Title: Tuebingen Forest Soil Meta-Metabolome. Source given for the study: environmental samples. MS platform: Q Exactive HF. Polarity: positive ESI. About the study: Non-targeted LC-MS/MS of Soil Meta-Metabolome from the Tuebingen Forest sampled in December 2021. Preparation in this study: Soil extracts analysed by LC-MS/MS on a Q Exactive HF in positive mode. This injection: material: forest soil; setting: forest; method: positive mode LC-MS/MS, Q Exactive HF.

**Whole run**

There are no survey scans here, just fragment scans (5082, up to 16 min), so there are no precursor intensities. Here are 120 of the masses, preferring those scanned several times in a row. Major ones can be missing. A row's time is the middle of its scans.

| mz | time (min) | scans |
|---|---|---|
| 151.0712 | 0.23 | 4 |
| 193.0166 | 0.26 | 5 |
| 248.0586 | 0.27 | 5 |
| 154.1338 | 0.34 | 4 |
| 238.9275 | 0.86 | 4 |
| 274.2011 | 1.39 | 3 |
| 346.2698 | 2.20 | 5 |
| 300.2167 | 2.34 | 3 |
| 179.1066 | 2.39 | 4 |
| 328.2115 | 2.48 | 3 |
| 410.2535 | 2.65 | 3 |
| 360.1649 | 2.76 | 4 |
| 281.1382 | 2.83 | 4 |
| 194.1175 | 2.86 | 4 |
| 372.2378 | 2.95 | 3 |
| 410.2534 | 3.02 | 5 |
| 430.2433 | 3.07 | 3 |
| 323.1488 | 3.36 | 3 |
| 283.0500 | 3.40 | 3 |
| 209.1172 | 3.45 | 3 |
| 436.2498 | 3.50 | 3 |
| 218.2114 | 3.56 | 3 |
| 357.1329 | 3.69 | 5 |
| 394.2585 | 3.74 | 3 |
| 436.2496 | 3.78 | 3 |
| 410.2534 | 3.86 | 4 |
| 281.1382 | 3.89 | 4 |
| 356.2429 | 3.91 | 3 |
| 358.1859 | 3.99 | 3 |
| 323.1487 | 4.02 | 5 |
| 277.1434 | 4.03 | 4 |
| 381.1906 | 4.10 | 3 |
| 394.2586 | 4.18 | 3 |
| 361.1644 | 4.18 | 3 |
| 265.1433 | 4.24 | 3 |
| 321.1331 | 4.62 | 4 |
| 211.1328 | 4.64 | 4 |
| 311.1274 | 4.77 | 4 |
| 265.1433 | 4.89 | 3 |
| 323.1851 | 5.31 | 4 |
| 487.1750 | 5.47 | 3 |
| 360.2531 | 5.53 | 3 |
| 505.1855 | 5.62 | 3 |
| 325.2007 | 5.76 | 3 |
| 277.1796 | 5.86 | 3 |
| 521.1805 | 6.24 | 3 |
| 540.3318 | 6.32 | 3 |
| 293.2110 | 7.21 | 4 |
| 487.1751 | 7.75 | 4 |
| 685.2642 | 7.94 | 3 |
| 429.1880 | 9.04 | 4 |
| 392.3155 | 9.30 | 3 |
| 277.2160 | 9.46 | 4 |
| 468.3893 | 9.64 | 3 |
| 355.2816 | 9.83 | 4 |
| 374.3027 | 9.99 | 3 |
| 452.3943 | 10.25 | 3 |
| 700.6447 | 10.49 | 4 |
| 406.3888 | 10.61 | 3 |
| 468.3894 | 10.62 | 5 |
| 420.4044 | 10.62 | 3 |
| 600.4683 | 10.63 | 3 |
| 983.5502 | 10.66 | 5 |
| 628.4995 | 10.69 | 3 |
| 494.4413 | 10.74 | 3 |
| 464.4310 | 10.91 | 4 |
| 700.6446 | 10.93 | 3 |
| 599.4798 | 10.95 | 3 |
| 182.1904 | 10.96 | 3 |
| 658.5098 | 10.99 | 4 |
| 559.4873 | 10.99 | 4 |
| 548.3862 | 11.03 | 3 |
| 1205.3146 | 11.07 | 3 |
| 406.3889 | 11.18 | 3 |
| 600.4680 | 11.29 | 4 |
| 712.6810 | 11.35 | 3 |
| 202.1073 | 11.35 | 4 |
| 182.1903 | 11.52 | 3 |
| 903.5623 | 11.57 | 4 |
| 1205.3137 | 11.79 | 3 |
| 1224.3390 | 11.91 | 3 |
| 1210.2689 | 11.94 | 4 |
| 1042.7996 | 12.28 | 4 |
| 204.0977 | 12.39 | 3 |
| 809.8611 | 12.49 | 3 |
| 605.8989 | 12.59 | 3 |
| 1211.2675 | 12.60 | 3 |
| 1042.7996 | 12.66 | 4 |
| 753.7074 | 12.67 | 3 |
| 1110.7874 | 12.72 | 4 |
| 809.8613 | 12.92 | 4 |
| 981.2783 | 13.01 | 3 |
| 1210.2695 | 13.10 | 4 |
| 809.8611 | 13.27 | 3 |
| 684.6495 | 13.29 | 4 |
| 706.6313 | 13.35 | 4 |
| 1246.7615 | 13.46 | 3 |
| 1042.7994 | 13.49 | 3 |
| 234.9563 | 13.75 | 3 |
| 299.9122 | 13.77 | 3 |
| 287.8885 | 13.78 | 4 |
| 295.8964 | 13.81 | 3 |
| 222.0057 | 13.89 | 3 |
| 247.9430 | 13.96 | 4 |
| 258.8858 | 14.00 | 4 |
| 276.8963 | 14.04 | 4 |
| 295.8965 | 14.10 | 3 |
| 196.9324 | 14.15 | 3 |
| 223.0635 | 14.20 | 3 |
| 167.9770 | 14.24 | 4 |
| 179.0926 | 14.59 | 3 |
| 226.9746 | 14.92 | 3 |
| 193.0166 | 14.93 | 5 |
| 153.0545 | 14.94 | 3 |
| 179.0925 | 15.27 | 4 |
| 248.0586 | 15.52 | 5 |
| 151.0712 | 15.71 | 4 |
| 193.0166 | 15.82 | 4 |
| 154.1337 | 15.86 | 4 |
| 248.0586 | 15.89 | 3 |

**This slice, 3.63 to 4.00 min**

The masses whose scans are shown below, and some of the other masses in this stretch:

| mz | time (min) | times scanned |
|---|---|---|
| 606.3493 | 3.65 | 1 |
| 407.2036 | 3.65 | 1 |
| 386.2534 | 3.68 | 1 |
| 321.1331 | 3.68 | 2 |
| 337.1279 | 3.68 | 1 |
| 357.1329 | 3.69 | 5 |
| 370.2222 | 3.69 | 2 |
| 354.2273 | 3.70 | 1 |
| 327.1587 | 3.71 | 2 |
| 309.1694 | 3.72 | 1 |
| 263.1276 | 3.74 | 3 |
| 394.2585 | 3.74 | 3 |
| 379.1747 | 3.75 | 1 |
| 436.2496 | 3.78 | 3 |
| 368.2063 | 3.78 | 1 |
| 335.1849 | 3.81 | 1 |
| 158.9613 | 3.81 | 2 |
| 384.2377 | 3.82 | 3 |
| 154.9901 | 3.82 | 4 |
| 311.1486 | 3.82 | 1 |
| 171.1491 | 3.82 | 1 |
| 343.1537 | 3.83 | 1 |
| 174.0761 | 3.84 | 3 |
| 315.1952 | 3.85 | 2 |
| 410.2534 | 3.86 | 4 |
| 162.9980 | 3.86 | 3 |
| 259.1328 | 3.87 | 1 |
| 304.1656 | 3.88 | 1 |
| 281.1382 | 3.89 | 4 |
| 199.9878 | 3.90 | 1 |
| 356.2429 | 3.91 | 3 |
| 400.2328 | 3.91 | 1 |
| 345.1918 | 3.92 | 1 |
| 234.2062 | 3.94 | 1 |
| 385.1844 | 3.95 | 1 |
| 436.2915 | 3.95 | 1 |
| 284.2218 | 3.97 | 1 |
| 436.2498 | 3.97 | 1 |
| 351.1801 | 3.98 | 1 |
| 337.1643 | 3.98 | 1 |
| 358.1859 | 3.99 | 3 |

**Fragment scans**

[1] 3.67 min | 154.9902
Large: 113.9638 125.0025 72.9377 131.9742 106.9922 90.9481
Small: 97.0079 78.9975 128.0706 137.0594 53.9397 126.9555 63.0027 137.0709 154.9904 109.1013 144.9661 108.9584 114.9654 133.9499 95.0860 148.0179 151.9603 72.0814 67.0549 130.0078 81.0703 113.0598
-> Likely iron adduct ion: FeC4H7N2O+.

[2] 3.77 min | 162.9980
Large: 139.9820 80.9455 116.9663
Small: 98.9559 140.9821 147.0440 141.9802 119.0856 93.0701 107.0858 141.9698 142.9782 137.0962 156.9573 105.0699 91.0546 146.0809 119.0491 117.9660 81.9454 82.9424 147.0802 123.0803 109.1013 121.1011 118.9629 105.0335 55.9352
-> Likely inorganic or metal-containing ion.

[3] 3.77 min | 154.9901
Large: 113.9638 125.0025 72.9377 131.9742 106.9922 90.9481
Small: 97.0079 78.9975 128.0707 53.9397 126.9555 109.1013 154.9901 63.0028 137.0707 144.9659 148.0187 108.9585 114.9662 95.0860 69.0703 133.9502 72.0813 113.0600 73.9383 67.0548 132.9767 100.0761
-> Likely iron adduct ion: FeC4H7N2O+.

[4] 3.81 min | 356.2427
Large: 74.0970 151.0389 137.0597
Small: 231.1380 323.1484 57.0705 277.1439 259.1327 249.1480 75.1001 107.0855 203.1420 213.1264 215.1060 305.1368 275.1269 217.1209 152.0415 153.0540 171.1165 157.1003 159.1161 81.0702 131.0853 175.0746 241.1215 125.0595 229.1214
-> Ion formula probably C19H34NO5+.
Peaks: m/z 57.0705 C4H9+; m/z 107.0855 C8H11+; m/z 137.0597 C8H9O2+; m/z 151.0389 C8H7O3+

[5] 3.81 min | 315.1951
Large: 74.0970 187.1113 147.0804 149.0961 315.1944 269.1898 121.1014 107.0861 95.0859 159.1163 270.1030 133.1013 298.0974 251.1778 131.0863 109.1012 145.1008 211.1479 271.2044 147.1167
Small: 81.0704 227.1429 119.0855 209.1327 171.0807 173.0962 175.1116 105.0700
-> Ion formula C20H27O3+; adduct and structure open. Class: Prenol lipids.
Peaks: m/z 81.0704 C6H9+; m/z 95.0859 C7H11+; m/z 105.0700 C8H9+; m/z 107.0861 C8H11+; m/z 109.1012 C8H13+; m/z 119.0855 C9H11+ (loss of C11H16O3); m/z 171.0807 C12H11O+ (loss of C8H16O2); m/z 173.0962 C12H13O+ (loss of C8H14O2); m/z 175.1116 C12H15O+ (loss of C8H12O2); m/z 187.1113 C13H15O+ (loss of C7H12O2); m/z 209.1327 C16H17+ (loss of C4H10O3); m/z 211.1479 C16H19+ (loss of C4H8O3); m/z 227.1429 C16H19O+ (loss of C4H8O2); m/z 269.1898 C19H25O+ (loss of CH2O2); m/z 315.1944 C20H27O3+ (precursor)

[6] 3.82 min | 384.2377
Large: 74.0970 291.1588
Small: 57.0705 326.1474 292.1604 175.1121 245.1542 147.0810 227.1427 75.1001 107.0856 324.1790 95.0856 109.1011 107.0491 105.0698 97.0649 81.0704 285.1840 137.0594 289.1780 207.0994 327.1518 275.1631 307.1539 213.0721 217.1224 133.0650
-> Ion formula probably C20H34NO6+.
Peaks: m/z 57.0705 C4H9+; m/z 107.0856 C8H11+; m/z 175.1121 C12H15O+; m/z 291.1588 C17H23O4+

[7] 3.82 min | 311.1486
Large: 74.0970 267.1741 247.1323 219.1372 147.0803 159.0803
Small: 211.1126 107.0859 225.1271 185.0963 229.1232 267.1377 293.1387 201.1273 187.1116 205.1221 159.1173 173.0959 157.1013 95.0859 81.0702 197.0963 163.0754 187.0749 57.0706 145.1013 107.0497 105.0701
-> Likely formula C16H22O6 ([M+H]+, ion C16H23O6+).
Peaks: m/z 57.0706 C4H9+; m/z 81.0702 C6H9+; m/z 95.0859 C7H11+; m/z 105.0701 C8H9+; m/z 107.0497 C7H7O+; m/z 107.0859 C8H11+; m/z 157.1013 C12H13+ (loss of C4H10O6); m/z 159.0803 C11H11O+ (loss of C5H12O5); m/z 163.0754 C10H11O2+ (loss of C6H12O4); m/z 173.0959 C12H13O+ (loss of C4H10O5); m/z 185.0963 C13H13O+; m/z 187.1116 C13H15O+ (loss of C3H8O5); m/z 197.0963 C14H13O+; m/z 201.1273 C14H17O+ (loss of C2H6O5); m/z 205.1221 C13H17O2+ (loss of C3H6O4); m/z 211.1126 C15H15O+; m/z 229.1232 C15H17O2+; m/z 247.1323 C15H19O3+ (loss of CH2O2 + H2O); m/z 293.1387 C16H21O5+ (loss of H2O)

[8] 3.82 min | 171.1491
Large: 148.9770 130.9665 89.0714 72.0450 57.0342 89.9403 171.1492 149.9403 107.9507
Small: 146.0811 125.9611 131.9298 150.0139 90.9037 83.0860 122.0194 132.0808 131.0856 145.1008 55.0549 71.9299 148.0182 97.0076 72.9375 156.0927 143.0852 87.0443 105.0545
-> Ion formula probably C9H19N2O+. Some main peaks are unassigned, so the spectrum may be mixed.

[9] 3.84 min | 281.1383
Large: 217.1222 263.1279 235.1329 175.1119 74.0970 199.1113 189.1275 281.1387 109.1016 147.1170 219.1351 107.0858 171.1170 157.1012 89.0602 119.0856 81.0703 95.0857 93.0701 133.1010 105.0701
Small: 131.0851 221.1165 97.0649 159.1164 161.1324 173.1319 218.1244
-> Likely formula C15H20O5 ([M+H]+, ion C15H21O5+).
Peaks: m/z 81.0703 C6H9+; m/z 89.0602 C4H9O2+ (loss of C11H12O3); m/z 93.0701 C7H9+ (loss of C8H12O5); m/z 95.0857 C7H11+ (loss of C8H10O5); m/z 97.0649 C6H9O+ (loss of C9H12O4); m/z 105.0701 C8H9+ (loss of C7H12O5); m/z 107.0858 C8H11+ (loss of C7H10O5); m/z 109.1016 C8H13+ (loss of C7H8O5); m/z 119.0856 C9H11+ (loss of C6H10O5); m/z 157.1012 C12H13+ (loss of C3H8O5); m/z 161.1324 C12H17+ (loss of C3H4O5); m/z 171.1170 C13H15+ (loss of C2H6O5); m/z 173.1319 C13H17+ (loss of C2H4O5); m/z 175.1119 C12H15O+ (loss of C3H6O4); m/z 189.1275 C13H17O+ (loss of C2H4O4); m/z 199.1113 C14H15O+; m/z 217.1222 C14H17O2+ (loss of CH2O2 + H2O); m/z 235.1329 C14H19O3+ (loss of CH2O2); m/z 263.1279 C15H19O4+ (loss of H2O); m/z 281.1387 C15H21O5+ (precursor)

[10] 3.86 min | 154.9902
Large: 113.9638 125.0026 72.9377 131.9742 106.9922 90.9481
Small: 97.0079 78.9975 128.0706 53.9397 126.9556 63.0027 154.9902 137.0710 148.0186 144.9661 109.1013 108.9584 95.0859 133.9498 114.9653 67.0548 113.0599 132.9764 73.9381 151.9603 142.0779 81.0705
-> Likely iron adduct ion: FeC4H7N2O+.

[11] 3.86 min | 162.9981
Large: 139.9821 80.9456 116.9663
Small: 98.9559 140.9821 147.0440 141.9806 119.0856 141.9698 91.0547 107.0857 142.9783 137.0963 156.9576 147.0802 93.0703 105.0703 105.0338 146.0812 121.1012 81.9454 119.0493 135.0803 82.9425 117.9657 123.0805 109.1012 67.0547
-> Likely inorganic or metal-containing ion.

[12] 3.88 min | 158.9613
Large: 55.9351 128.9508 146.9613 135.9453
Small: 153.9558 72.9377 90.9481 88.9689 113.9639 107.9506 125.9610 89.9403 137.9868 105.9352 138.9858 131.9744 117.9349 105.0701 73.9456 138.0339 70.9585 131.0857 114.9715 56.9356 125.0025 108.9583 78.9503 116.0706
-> Likely salt cluster ion.

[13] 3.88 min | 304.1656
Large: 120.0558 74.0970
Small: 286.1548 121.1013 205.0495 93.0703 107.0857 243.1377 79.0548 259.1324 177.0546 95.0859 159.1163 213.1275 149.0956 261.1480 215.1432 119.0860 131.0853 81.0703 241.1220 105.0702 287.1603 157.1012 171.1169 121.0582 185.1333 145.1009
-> Ion formula probably C16H22N3O3+.
Peaks: m/z 74.0970 C4H12N+; m/z 79.0548 C6H7+; m/z 81.0703 C6H9+; m/z 93.0703 C7H9+; m/z 95.0859 C7H11+; m/z 105.0702 C8H9+ (loss of C8H13N3O3); m/z 107.0857 C8H11+ (loss of C8H11N3O3); m/z 119.0860 C9H11+ (loss of C7H11N3O3); m/z 120.0558 C6H6N3+ (loss of C10H16O3); m/z 157.1012 C12H13+ (loss of C4H9N3O3); m/z 171.1169 C13H15+ (loss of C3H7N3O3); m/z 177.0546 C10H9O3+ (loss of C6H13N3); m/z 185.1333 C14H17+ (loss of C2H5N3O3); m/z 205.0495 C9H7N3O3+•; m/z 213.1275 C15H17O+ (loss of CH5N3O2); m/z 215.1432 C15H19O+ (loss of CH3N3O2); m/z 286.1548 C16H20N3O2+ (loss of H2O)

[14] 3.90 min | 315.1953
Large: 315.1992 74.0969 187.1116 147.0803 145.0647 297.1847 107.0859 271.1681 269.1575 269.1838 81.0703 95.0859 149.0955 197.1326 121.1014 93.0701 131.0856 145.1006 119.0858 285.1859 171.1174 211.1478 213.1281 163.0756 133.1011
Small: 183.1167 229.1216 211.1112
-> Neutral losses: H2O to 297.1847, CH2O to 285.1859. Low-mass fragments fit 171.1174 C13H15+, 145.0647 C10H9O+, 119.0858 C9H11+, 107.0859 C8H11+, 95.0859 C7H11+, 93.0701 C7H9+, 81.0703 C6H9+, 74.0969 C4H12N+.

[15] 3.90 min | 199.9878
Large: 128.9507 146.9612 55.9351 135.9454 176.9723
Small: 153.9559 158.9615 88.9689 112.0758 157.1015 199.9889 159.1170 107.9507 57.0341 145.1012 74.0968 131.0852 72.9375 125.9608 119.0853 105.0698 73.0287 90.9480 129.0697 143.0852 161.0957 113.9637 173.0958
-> Likely inorganic or metal-containing ion.

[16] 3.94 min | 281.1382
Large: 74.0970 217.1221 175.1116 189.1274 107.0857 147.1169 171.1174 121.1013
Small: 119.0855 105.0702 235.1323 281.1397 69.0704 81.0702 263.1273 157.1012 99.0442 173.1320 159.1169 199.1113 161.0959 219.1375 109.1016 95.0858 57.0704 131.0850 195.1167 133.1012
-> Likely formula C15H20O5 ([M+H]+, ion C15H21O5+).
Peaks: m/z 57.0704 C4H9+; m/z 69.0704 C5H9+; m/z 81.0702 C6H9+; m/z 95.0858 C7H11+ (loss of C8H10O5); m/z 99.0442 C5H7O2+ (loss of C10H14O3); m/z 105.0702 C8H9+ (loss of C7H12O5); m/z 107.0857 C8H11+ (loss of C7H10O5); m/z 109.1016 C8H13+ (loss of C7H8O5); m/z 119.0855 C9H11+ (loss of C6H10O5); m/z 157.1012 C12H13+ (loss of C3H8O5); m/z 161.0959 C11H13O+ (loss of C4H8O4); m/z 171.1174 C13H15+ (loss of C2H6O5); m/z 173.1320 C13H17+ (loss of C2H4O5); m/z 175.1116 C12H15O+ (loss of C3H6O4); m/z 189.1274 C13H17O+ (loss of C2H4O4); m/z 199.1113 C14H15O+; m/z 217.1221 C14H17O2+ (loss of CH2O2 + H2O); m/z 219.1375 C14H19O2+ (loss of CH2O3); m/z 235.1323 C14H19O3+ (loss of CH2O2); m/z 263.1273 C15H19O4+ (loss of H2O); m/z 281.1397 C15H21O5+ (precursor)

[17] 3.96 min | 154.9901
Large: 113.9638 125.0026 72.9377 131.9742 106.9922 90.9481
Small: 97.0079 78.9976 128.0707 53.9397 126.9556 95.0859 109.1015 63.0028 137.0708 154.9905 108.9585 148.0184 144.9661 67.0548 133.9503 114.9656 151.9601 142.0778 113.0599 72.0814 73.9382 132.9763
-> Likely iron adduct ion: FeC4H7N2O+.

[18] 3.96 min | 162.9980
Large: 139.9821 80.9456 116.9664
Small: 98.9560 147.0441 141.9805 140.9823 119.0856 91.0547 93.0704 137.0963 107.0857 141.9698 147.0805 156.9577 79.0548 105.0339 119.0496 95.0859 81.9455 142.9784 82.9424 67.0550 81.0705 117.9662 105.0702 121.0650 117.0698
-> Likely inorganic or metal-containing ion.

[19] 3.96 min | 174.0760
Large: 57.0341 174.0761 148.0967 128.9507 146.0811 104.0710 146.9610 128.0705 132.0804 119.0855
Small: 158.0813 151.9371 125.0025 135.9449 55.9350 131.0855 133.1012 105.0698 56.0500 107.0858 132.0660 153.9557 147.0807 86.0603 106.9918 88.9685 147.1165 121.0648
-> Ion formula probably C7H12NO4+.

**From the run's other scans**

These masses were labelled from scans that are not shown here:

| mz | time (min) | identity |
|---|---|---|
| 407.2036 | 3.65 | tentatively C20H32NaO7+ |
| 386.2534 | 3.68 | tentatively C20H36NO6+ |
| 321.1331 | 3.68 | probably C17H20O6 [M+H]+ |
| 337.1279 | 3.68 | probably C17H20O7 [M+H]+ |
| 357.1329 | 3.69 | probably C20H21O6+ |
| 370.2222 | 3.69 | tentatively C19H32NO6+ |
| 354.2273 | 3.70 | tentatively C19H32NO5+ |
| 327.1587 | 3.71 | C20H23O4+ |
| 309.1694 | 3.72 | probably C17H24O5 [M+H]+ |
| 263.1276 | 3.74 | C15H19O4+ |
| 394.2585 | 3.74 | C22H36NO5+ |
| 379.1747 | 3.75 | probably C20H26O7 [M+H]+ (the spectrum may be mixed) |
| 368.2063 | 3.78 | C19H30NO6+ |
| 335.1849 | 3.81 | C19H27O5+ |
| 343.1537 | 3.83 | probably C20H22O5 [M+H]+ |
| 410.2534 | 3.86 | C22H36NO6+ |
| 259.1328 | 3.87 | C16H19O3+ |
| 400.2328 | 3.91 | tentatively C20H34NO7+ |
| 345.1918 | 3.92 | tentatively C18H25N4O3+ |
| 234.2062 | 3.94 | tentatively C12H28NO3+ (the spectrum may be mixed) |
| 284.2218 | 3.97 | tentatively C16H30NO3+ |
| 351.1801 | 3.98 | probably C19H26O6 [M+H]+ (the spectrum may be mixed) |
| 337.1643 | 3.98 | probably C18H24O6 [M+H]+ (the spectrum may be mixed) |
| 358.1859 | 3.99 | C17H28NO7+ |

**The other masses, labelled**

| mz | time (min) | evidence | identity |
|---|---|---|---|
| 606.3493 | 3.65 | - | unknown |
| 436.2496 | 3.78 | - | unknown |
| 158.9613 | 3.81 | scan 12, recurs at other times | probably a salt cluster ion (perhaps background, or a peak's tail) |
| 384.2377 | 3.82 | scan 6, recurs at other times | tentatively C20H34NO6+ (perhaps background, or a peak's tail) |
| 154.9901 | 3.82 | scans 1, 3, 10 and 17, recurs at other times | probably an iron adduct ion (perhaps background, or a peak's tail) |
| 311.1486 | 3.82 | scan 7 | probably C16H22O6 [M+H]+ |
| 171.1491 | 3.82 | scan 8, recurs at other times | tentatively C9H19N2O+ (the spectrum may be mixed) (perhaps background, or a peak's tail) |
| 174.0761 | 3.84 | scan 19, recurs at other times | tentatively C7H12NO4+ (perhaps background, or a peak's tail) |
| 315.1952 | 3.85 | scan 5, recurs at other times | C20H27O3+ (perhaps background, or a peak's tail) |
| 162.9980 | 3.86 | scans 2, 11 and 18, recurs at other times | probably an inorganic or metal-containing ion (perhaps background, or a peak's tail) |
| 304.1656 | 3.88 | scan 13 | tentatively C16H22N3O3+ |
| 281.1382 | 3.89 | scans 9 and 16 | probably C15H20O5 [M+H]+ |
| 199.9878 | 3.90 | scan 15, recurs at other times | probably an inorganic or metal-containing ion (perhaps background, or a peak's tail) |
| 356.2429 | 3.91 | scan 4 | tentatively C19H34NO5+ |
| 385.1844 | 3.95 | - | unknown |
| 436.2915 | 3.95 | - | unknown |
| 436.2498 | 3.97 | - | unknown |